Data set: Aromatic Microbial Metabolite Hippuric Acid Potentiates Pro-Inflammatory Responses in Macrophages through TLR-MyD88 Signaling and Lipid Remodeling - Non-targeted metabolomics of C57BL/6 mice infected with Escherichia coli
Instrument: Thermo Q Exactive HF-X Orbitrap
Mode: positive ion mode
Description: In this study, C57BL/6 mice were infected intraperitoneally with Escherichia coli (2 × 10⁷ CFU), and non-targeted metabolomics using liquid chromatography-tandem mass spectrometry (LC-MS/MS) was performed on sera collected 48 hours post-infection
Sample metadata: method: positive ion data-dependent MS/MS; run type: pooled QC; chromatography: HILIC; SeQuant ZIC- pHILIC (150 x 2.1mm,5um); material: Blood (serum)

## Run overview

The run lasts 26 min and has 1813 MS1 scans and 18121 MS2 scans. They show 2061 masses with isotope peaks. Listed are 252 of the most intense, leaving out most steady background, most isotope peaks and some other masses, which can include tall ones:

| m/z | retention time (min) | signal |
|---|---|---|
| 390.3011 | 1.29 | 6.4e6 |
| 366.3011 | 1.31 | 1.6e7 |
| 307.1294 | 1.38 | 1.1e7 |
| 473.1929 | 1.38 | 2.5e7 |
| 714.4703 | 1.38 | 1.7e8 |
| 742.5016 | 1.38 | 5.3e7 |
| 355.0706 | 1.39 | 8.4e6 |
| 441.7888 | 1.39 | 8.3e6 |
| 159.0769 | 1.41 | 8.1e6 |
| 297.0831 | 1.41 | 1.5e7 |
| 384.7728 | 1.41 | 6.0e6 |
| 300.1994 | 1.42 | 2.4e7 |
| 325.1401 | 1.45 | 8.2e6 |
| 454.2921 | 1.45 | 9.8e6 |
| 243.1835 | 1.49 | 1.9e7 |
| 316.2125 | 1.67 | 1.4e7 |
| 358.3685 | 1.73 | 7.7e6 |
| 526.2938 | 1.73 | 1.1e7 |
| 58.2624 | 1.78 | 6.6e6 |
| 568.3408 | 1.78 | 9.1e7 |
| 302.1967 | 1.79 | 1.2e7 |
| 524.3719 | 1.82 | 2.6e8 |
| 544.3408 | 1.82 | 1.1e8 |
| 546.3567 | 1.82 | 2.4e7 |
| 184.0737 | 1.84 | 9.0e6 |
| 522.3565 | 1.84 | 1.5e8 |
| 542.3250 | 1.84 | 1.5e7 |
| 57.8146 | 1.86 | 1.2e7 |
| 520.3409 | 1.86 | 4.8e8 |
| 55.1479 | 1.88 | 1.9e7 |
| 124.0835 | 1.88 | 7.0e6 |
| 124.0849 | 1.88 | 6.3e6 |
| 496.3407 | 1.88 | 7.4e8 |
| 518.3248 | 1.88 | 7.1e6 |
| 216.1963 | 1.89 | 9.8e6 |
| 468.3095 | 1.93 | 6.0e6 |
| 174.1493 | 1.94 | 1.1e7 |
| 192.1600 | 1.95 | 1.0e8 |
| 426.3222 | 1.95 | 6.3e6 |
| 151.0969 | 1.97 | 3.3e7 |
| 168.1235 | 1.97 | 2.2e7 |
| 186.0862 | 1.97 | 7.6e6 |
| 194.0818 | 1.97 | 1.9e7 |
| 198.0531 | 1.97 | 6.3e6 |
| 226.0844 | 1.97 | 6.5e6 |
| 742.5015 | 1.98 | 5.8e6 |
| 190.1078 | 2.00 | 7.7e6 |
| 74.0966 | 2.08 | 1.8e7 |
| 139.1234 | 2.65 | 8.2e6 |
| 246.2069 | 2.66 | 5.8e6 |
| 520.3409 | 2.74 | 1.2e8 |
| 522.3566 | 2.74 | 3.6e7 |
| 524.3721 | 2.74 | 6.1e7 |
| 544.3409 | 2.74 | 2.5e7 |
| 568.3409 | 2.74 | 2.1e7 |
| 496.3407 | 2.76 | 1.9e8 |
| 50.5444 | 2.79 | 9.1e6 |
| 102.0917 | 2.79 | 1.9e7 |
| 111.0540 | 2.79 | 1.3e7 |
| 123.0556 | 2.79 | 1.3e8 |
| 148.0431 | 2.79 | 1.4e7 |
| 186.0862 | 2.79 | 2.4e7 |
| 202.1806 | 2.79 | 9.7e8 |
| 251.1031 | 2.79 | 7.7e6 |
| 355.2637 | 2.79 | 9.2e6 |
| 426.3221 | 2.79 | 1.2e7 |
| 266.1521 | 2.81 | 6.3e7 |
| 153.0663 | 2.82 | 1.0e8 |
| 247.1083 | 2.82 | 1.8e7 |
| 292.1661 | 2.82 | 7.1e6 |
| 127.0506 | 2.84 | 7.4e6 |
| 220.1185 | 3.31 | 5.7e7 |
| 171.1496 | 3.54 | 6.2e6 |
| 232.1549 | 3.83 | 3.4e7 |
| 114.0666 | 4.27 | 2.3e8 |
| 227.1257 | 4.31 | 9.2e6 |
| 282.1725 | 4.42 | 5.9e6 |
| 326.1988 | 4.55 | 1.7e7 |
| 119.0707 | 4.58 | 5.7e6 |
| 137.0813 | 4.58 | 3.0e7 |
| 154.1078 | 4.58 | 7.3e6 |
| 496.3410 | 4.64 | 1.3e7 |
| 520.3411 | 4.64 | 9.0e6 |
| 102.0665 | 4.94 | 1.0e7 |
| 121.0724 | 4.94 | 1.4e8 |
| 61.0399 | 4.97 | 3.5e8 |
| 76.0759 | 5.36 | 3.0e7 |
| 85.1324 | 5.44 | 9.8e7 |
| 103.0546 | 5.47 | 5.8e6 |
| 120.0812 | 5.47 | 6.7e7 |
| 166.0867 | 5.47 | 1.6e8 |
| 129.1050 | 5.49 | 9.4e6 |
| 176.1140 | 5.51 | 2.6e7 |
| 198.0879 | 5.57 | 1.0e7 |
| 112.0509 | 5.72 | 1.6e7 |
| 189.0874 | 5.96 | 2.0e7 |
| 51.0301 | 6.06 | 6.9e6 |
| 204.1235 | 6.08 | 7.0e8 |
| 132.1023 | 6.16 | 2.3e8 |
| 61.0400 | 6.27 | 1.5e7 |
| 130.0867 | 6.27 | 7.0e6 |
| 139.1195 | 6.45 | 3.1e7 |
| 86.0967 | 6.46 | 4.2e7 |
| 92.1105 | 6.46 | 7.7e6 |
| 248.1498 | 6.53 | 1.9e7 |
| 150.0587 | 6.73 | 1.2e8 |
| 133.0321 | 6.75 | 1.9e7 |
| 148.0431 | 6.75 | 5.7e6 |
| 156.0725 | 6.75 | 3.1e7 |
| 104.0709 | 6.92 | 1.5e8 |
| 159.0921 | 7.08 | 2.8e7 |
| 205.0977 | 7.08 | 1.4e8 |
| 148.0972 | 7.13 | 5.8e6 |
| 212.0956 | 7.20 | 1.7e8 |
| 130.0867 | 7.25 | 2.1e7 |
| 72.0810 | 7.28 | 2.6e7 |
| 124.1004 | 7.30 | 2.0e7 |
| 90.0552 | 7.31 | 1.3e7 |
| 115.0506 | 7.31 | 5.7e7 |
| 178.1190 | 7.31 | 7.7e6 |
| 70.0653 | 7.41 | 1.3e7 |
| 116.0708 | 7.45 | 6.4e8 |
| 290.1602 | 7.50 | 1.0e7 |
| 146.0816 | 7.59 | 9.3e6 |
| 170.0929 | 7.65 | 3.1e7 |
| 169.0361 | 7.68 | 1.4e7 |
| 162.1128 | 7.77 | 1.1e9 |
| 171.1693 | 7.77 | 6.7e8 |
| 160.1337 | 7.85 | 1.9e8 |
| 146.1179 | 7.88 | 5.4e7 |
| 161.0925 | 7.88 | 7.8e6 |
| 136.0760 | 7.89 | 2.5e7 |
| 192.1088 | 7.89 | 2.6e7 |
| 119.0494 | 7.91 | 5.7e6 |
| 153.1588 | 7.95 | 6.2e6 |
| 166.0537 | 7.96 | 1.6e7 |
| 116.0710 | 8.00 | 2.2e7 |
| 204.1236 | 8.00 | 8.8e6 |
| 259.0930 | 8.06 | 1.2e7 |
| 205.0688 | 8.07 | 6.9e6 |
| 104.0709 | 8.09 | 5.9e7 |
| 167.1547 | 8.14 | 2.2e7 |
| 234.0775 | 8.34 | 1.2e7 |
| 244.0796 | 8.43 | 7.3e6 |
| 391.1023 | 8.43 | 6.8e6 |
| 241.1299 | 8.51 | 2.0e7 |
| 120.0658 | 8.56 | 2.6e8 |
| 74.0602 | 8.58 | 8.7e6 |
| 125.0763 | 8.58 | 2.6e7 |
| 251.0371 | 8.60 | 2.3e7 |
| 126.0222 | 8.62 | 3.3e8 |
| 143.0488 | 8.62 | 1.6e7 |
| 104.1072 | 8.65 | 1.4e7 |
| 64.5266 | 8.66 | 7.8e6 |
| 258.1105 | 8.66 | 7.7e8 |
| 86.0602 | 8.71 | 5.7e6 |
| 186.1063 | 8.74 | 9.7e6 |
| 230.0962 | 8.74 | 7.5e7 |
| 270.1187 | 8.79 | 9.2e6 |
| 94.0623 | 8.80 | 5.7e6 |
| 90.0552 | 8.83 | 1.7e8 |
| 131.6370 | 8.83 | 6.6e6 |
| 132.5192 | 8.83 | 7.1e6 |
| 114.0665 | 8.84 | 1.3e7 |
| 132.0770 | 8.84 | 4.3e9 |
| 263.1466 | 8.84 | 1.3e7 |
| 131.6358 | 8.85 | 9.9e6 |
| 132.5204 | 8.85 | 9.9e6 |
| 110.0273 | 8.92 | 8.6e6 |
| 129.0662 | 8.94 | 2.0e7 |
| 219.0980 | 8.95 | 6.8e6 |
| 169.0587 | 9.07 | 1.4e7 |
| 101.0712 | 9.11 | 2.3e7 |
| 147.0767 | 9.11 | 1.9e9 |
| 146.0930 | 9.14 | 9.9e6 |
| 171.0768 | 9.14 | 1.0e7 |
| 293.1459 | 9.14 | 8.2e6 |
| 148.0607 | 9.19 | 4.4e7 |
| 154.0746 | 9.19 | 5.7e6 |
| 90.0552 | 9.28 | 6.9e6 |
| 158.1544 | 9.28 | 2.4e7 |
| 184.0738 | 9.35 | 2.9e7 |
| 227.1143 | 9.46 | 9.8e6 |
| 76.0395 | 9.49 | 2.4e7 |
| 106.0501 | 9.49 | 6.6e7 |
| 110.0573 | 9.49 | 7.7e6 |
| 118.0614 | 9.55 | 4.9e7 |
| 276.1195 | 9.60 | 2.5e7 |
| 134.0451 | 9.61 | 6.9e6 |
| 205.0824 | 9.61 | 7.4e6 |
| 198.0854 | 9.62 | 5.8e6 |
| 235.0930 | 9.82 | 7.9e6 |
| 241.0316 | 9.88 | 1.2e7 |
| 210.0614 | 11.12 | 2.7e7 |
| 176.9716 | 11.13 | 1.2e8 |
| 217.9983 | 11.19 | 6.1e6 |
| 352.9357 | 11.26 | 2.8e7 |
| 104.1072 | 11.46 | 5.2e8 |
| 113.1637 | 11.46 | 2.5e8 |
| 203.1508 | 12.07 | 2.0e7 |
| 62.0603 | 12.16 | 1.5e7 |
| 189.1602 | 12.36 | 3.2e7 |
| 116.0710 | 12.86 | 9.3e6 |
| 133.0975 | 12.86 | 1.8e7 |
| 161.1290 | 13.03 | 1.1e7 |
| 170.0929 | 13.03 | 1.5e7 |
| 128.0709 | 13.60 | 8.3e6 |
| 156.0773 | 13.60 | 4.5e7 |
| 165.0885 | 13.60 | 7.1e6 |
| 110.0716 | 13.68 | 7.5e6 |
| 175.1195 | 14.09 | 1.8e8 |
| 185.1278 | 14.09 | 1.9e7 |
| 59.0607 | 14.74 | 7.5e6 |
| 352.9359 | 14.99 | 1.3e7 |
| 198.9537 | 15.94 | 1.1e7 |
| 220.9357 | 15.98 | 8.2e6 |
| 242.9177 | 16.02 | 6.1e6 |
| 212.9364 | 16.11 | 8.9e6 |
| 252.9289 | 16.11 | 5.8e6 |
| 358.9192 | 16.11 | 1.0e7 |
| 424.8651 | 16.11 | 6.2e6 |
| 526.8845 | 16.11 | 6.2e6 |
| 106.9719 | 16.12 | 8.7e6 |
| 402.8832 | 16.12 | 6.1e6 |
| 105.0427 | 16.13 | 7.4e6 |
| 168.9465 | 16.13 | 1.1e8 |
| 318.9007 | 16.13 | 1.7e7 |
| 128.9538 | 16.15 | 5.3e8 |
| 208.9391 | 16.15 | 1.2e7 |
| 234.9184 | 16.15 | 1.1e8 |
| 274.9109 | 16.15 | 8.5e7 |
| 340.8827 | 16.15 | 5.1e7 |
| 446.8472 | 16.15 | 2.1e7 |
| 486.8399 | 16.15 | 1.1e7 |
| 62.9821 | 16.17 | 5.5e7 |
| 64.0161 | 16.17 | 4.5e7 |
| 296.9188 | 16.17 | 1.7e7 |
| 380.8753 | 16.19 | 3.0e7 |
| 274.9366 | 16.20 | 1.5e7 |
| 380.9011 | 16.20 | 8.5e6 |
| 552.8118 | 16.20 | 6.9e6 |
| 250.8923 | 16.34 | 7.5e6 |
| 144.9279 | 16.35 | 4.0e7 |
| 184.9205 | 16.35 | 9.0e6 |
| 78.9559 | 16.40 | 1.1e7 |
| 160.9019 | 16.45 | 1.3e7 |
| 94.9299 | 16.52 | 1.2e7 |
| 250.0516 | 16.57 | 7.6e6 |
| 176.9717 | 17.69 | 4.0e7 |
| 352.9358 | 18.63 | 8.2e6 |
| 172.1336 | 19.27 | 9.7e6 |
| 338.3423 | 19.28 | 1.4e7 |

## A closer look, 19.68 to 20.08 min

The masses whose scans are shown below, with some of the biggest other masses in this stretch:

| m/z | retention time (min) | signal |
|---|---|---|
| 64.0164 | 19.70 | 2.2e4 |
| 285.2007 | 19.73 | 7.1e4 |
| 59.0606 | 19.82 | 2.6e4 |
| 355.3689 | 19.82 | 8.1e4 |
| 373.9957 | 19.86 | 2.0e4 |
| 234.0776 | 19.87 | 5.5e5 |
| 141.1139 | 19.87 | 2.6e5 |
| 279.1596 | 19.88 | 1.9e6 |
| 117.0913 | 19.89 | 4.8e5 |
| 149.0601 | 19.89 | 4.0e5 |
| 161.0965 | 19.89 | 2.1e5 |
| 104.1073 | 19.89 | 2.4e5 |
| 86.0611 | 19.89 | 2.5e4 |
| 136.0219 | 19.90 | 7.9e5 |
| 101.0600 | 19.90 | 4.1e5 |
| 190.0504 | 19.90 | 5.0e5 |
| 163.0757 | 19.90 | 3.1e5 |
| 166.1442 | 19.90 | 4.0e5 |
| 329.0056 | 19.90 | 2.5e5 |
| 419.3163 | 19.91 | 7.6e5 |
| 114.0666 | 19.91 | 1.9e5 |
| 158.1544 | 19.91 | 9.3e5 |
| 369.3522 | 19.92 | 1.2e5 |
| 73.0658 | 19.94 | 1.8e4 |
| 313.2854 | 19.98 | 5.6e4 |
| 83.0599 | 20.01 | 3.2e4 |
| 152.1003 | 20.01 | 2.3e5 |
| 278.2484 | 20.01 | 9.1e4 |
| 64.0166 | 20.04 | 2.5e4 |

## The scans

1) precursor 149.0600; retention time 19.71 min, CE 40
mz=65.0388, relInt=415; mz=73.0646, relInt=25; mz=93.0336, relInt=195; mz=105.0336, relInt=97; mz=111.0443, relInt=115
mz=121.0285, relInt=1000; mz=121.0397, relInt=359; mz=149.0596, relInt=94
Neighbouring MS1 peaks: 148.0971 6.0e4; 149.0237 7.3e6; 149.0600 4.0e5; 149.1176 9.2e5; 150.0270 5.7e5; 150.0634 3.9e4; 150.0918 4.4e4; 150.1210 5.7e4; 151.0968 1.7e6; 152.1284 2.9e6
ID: Ion formula C9H9O2+; adduct and structure open. (p = 1.00).
Peak assignments:
m/z 65.0388 C5H5+ (C4H4O2 lost)
m/z 93.0336 C6H5O+ (C3H4O lost)
m/z 105.0336 C7H5O+ (C2H4O lost)
m/z 111.0443 C6H7O2+ (C3H2 lost)
m/z 121.0285 C7H5O2+ (C2H4 lost)
m/z 149.0596 C9H9O2+ precursor
Candidates for C9H10O3 [M+H-H2O]+, with the chance of each:
Ethyl salicylate, CCOC(=O)c1ccccc1O 23%
2-Ethoxybenzoic acid, CCOc1ccccc1C(=O)O 3%
other 74%

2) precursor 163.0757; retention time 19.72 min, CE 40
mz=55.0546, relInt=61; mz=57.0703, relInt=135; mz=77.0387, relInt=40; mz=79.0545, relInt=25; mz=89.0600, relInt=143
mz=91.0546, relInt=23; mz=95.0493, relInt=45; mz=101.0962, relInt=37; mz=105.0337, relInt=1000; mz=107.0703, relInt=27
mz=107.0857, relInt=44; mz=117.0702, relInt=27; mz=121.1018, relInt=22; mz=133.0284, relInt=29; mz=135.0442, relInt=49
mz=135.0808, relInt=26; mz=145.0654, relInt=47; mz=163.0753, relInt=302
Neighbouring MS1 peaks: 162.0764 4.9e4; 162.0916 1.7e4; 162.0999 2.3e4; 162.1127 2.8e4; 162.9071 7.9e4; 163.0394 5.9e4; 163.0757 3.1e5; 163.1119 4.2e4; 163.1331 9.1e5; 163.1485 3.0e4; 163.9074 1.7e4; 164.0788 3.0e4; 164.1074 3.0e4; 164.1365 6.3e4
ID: Ion formula C10H11O2+; adduct and structure open. (p = 1.00).
Peak assignments:
m/z 55.0546 C4H7+
m/z 95.0493 C6H7O+ (C4H4O lost)
m/z 105.0337 C7H5O+ (C3H6O lost)
m/z 107.0857 C8H11+ (C2O2 lost)
m/z 135.0442 C8H7O2+ (C2H4 lost)
m/z 145.0654 C10H9O+ (H2O lost)
m/z 163.0753 C10H11O2+ precursor
Candidates for C10H10O2 [M+H]+, with the chance of each:
Benzoylacetone, CC(=O)CC(=O)c1ccccc1 48%
Allyl benzoate, C=CCOC(=O)c1ccccc1 10%
other 42%

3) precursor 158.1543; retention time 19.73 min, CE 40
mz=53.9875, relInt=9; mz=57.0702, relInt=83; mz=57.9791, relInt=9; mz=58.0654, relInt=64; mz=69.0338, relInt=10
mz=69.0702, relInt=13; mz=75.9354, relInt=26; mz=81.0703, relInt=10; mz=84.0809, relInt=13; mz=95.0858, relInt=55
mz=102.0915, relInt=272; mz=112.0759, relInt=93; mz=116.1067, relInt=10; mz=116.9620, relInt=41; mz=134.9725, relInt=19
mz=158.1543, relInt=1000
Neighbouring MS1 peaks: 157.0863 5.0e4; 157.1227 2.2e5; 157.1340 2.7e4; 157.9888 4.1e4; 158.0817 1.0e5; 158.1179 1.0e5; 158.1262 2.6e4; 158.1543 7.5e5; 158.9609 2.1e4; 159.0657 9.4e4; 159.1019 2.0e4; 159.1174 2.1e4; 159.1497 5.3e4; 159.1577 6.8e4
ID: C9H20NO+; most likely C9H19NO as [M+H]+. No structure assigned. (p = 0.87).
Peak assignments:
m/z 57.0702 C4H9+
m/z 58.0654 C3H8N+
m/z 69.0702 C5H9+ (C4H11NO lost)
m/z 84.0809 C5H10N+ (C4H10O lost)
m/z 95.0858 C7H11+
m/z 102.0915 C5H12NO+ (C4H8 lost)
m/z 158.1543 C9H20NO+ precursor

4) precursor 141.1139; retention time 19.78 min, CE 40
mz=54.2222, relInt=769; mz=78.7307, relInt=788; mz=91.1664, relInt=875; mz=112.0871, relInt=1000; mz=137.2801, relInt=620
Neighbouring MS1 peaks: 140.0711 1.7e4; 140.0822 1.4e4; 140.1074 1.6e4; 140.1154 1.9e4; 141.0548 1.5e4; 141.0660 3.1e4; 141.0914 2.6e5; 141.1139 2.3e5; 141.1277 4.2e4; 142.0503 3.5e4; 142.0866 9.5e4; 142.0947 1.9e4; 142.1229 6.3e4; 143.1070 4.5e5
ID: Ion formula C6H13N4+; adduct and structure open. This scan alone may not settle the call. Much of the strong signal is not assigned to this ion. The spectrum may be mixed.

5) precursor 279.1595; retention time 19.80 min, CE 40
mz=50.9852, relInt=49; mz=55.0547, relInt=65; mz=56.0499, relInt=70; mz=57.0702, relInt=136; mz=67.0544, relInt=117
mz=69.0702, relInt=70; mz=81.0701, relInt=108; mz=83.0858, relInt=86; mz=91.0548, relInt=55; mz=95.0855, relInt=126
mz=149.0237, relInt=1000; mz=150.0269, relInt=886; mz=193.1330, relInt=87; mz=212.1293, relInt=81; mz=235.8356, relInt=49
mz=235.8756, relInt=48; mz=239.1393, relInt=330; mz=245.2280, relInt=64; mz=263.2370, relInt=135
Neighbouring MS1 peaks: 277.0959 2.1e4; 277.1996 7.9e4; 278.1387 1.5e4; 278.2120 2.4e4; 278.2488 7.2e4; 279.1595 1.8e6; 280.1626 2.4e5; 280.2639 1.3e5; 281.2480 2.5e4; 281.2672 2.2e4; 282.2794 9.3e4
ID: C16H23O4+; most likely C16H22O4 as [M+H]+. No structure assigned. (p = 0.95). Likely class: Benzene and substituted derivatives.
Peak assignments:
m/z 55.0547 C4H7+
m/z 57.0702 C4H9+
m/z 67.0544 C5H7+
m/z 69.0702 C5H9+
m/z 81.0701 C6H9+
m/z 83.0858 C6H11+
m/z 91.0548 C7H7+
m/z 95.0855 C7H11+
m/z 149.0237 C8H5O3+

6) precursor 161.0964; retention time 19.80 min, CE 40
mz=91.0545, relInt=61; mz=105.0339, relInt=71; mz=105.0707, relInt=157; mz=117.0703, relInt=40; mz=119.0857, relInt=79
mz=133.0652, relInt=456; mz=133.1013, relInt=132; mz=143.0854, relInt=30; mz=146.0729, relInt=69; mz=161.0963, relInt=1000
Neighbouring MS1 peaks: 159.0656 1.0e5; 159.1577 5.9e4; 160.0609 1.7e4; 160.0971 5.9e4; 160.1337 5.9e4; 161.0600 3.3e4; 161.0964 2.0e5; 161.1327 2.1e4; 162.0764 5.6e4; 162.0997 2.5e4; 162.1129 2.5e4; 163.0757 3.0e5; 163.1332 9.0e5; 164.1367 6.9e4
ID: Ion formula C11H13O+; adduct and structure open. (p = 1.00).
Peak assignments:
m/z 91.0545 C7H7+ (C4H6O lost)
m/z 105.0339 C7H5O+ (C4H8 lost)
m/z 105.0707 C8H9+ (C3H4O lost)
m/z 117.0703 C9H9+ (C2H4O lost)
m/z 119.0857 C9H11+ (C2H2O lost)
m/z 133.0652 C9H9O+ (C2H4 lost)
m/z 133.1013 C10H13+ (CO lost)
m/z 143.0854 C11H11+ (H2O lost)
m/z 146.0729 C10H10O+•
m/z 161.0963 C11H13O+ precursor

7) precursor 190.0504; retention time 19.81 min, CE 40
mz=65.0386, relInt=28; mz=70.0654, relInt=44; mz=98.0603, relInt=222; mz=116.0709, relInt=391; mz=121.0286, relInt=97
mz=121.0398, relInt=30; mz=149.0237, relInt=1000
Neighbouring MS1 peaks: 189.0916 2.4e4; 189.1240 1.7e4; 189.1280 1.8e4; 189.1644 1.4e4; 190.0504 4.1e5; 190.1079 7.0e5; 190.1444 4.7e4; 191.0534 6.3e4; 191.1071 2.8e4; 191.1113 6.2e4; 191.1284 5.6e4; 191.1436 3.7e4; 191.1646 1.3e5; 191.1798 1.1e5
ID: Tentative composition C10H8NO3+. (p = 0.86) The spectrum may be mixed.
Peak assignments:
m/z 121.0286 C7H5O2+ (C3H3NO lost)
m/z 149.0237 C8H5O3+ (C2H3N lost)

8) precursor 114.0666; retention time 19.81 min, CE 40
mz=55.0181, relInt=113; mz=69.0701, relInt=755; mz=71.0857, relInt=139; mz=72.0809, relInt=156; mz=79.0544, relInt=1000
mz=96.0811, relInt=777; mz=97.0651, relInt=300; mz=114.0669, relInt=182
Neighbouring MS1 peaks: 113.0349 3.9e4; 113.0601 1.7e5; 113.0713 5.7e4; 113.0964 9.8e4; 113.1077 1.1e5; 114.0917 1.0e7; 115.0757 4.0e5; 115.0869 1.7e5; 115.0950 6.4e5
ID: Tentative composition C4H8N3O+. The spectrum may be mixed.

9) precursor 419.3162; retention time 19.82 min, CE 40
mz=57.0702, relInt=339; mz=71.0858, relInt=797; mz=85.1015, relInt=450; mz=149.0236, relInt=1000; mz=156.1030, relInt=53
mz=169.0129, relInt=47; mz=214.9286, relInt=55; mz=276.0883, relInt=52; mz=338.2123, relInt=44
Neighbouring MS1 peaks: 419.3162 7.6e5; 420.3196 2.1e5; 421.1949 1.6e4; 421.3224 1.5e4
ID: C26H43O4+; most likely C26H42O4 as [M+H]+. No structure assigned. (p = 0.98).
Peak assignments:
m/z 57.0702 C4H9+
m/z 71.0858 C5H11+
m/z 85.1015 C6H13+
m/z 149.0236 C8H5O3+

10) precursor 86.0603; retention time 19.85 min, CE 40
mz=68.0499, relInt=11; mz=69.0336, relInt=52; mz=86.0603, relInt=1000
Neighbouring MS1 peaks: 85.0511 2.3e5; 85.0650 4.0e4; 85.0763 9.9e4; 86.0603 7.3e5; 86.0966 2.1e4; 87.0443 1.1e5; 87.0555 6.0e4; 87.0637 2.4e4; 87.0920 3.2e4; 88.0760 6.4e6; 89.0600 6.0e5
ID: [M+H]+ of C4H7NO; a weak lead is 2-Pyrrolidinone, OC1=NCCC1 or something close to it. (p = 0.67).
Peak assignments:
m/z 68.0499 C4H6N+ (H2O lost)
m/z 69.0336 C4H5O+ (NH3 lost)
m/z 86.0603 C4H8NO+ precursor
Candidates, with the chance of each:
2-Pyrrolidinone, OC1=NCCC1 as [M+H]+ 33%
gamma-Aminobutyric acid, NCCCC(=O)O as [M+H-H2O]+ 5%
other 62%

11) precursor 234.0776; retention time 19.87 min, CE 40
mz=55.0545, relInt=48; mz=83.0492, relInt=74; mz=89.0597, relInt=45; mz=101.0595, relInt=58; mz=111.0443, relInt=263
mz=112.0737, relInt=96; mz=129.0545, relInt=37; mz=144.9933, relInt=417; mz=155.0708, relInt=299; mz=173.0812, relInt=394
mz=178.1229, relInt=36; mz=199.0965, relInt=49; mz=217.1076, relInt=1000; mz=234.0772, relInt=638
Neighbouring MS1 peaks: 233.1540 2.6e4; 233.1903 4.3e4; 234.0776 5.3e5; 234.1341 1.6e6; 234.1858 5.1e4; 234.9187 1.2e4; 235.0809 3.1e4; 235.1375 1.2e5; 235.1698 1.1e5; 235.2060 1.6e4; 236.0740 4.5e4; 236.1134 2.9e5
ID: Tentative composition C7H17NNaO4S+. The spectrum may be mixed.

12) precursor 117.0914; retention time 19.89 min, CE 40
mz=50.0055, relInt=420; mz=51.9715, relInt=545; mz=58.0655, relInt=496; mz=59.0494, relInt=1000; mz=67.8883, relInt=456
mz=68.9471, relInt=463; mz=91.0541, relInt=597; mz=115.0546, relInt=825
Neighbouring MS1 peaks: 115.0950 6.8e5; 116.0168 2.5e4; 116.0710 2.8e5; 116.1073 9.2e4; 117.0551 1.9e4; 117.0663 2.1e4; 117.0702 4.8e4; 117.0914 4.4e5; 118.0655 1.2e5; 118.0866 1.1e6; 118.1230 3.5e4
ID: Ion formula C6H13O2+; adduct and structure open. May be an in-source fragment. Much of the strong signal is not assigned to this ion.

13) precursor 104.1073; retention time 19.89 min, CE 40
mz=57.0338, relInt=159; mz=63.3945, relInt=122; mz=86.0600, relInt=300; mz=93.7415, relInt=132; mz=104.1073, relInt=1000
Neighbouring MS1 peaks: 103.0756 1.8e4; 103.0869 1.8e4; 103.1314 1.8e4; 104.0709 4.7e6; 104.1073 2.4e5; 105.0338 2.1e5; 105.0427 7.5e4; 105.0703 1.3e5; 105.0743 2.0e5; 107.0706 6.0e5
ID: Ion formula C5H14NO+; adduct and structure open. This scan alone may not settle the call. The spectrum may be mixed.

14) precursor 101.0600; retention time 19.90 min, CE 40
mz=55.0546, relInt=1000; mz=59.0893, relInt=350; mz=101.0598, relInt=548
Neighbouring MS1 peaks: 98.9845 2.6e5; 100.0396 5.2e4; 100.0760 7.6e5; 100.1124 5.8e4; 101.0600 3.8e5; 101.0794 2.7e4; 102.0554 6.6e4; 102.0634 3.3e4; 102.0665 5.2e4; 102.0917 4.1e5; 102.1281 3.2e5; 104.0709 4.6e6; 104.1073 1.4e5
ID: C5H9O2+; most likely C5H8O2 as [M+H]+. No structure assigned. (p = 0.93). Likely class: Lactones. This scan alone may not settle the call.
Peak assignments:
m/z 55.0546 C4H7+ (CH2O2 lost)
m/z 101.0598 C5H9O2+ precursor
Candidates for C5H8O2 [M+H]+, with the chance of each:
Gamma-Valerolactone, CC1CCC(=O)O1 24%
4-ethyloxetan-2-one, CCC1CC(=O)O1 4%
5-valerolactone, O=C1CCCCO1 4%
pent-2-enoic acid, CCC=CC(=O)O 4%
other 64%

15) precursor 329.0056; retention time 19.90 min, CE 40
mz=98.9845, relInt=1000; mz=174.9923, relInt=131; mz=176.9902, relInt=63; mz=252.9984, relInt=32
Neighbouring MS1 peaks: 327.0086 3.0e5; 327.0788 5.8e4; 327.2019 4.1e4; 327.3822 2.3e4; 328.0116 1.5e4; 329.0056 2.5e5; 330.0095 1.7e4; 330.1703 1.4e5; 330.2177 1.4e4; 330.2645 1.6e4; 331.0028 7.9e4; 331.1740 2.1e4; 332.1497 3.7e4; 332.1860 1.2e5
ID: Tentative composition C9H19Cl3O4P+. (p = 0.86) Likely class: Organic phosphoric acids and derivatives. What was isolated is the M+2 isotope of that ion.

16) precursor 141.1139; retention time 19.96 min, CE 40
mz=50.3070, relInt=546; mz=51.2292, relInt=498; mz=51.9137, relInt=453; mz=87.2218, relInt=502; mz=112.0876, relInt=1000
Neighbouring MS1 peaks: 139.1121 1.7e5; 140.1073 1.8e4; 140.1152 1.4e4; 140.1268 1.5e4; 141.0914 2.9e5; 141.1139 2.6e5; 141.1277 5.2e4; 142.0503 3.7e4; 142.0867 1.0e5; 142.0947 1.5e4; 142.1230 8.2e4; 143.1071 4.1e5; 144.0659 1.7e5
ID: Ion formula C6H13N4+; adduct and structure open. This scan alone may not settle the call. Much of the strong signal is not assigned to this ion. The spectrum may be mixed.

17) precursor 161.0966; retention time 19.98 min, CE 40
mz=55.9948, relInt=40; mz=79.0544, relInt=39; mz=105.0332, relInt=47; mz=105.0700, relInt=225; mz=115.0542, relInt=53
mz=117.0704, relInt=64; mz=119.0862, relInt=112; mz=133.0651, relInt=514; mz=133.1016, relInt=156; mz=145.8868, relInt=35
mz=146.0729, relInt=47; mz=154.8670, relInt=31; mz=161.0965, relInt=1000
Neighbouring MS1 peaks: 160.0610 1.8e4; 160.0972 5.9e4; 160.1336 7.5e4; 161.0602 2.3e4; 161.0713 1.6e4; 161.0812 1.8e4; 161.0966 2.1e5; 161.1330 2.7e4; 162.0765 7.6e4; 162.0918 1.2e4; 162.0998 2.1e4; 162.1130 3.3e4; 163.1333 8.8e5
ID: Ion formula C11H13O+; adduct and structure open. (p = 1.00).
Peak assignments:
m/z 79.0544 C6H7+ (C5H6O lost)
m/z 105.0332 C7H5O+ (C4H8 lost)
m/z 105.0700 C8H9+ (C3H4O lost)
m/z 115.0542 C9H7+ (C2H6O lost)
m/z 117.0704 C9H9+ (C2H4O lost)
m/z 119.0862 C9H11+ (C2H2O lost)
m/z 133.0651 C9H9O+ (C2H4 lost)
m/z 133.1016 C10H13+ (CO lost)
m/z 161.0965 C11H13O+ precursor

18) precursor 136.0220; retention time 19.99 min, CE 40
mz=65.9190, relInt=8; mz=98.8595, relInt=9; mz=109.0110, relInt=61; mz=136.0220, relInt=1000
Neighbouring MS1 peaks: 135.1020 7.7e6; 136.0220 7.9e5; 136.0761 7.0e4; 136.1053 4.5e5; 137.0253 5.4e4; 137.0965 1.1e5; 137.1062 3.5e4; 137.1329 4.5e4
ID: Ion formula C7H6NS+; adduct and structure open. (p = 0.96).
Peak assignments:
m/z 109.0110 C6H5S+ (HCN lost)
m/z 136.0220 C7H6NS+ precursor

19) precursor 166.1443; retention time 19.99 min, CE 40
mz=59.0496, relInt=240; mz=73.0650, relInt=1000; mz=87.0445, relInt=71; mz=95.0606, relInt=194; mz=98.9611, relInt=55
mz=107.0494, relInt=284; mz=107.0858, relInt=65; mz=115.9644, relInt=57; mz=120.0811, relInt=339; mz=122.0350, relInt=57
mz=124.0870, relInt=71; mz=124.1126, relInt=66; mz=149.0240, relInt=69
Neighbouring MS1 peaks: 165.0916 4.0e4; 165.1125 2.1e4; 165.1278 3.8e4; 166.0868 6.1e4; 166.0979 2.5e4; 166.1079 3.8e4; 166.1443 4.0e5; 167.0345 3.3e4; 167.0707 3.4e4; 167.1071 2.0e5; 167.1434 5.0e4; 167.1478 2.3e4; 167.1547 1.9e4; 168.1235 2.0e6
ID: C7H20NO3+; most likely C7H16O3 as [M+NH4]+. No structure assigned. (p = 0.93). Likely class: Organooxygen compounds.
Peak assignments:
m/z 59.0496 C3H7O+
m/z 73.0650 C4H9O+
m/z 87.0445 C4H7O2+
Candidates for C7H16O3 [M+NH4]+, with the chance of each:
1-(1-methoxypropan-2-yloxy)propan-2-ol, COCC(C)OCC(C)O 14%
1-(2-methoxypropoxy)propan-2-ol, COC(C)COCC(C)O 4%
2-(1-methoxypropan-2-yloxy)propan-1-ol, COCC(C)OC(C)CO 4%
1-ethoxy-2-(2-methoxyethoxy)ethane, CCOCCOCCOC 3%
other 75%

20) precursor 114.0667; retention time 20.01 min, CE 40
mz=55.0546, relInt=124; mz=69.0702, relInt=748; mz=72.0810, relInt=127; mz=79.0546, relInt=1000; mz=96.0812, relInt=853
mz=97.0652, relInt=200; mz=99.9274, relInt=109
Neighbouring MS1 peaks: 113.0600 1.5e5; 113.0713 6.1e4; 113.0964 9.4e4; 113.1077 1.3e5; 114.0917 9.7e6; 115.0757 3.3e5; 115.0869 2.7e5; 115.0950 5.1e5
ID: Low-mass fragments fit 97.0652 C6H9O+, 69.0702 C5H9+, 55.0546 C4H7+. The spectrum may be mixed.

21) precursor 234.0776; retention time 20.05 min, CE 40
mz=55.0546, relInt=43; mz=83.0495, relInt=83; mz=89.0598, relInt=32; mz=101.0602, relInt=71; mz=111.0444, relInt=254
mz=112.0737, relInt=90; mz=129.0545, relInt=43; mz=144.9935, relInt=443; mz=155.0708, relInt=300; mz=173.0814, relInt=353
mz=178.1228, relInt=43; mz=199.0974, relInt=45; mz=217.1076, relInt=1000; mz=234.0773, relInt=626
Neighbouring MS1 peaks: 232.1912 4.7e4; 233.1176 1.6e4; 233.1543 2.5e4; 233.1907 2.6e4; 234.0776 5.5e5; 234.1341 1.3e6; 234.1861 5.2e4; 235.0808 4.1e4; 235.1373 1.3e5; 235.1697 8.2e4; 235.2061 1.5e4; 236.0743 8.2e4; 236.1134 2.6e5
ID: Tentative composition C7H17NNaO4S+. The spectrum may be mixed.

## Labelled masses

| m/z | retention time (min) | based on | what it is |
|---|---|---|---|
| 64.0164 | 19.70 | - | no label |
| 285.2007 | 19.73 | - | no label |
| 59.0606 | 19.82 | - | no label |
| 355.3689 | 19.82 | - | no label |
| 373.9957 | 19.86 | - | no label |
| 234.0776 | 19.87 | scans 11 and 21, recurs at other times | tentatively C7H17NNaO4S+ (the spectrum may be mixed) (perhaps background, or a peak's tail) |
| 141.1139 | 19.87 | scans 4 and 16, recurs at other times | probably C6H13N4+ (the spectrum may be mixed) (perhaps background, or a peak's tail) |
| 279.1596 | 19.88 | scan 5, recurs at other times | probably C16H22O4 [M+H]+ (perhaps background, or a peak's tail) |
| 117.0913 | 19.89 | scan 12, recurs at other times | probably C6H13O2+ (the spectrum may be mixed) (perhaps background, or a peak's tail) |
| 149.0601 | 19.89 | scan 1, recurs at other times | C9H9O2+ (perhaps background, or a peak's tail) |
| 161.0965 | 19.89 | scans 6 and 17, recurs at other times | C11H13O+ (perhaps background, or a peak's tail) |
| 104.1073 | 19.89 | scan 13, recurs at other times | probably C5H14NO+ (the spectrum may be mixed) (perhaps background, or a peak's tail) |
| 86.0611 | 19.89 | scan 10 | tentatively 2-Pyrrolidinone or an isomer, C4H7NO [M+H]+ |
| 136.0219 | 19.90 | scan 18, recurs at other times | C7H6NS+ (perhaps background, or a peak's tail) |
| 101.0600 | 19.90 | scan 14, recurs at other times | probably C5H8O2 [M+H]+ (perhaps background, or a peak's tail) |
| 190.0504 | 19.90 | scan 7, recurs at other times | tentatively C10H8NO3+ (the spectrum may be mixed) (perhaps background, or a peak's tail) |
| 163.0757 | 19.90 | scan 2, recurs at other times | C10H11O2+ (perhaps background, or a peak's tail) |
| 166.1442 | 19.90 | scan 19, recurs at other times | probably C7H16O3 [M+NH4]+ (perhaps background, or a peak's tail) |
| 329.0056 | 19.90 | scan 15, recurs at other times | perhaps an isotope peak of C9H19Cl3O4P+ (perhaps background, or a peak's tail) |
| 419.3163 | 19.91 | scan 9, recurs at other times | probably C26H42O4 [M+H]+ (perhaps background, or a peak's tail) |
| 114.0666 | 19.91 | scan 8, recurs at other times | tentatively C4H8N3O+ (the spectrum may be mixed) (perhaps background, or a peak's tail) |
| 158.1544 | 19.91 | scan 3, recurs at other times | probably C9H19NO [M+H]+ (perhaps background, or a peak's tail) |
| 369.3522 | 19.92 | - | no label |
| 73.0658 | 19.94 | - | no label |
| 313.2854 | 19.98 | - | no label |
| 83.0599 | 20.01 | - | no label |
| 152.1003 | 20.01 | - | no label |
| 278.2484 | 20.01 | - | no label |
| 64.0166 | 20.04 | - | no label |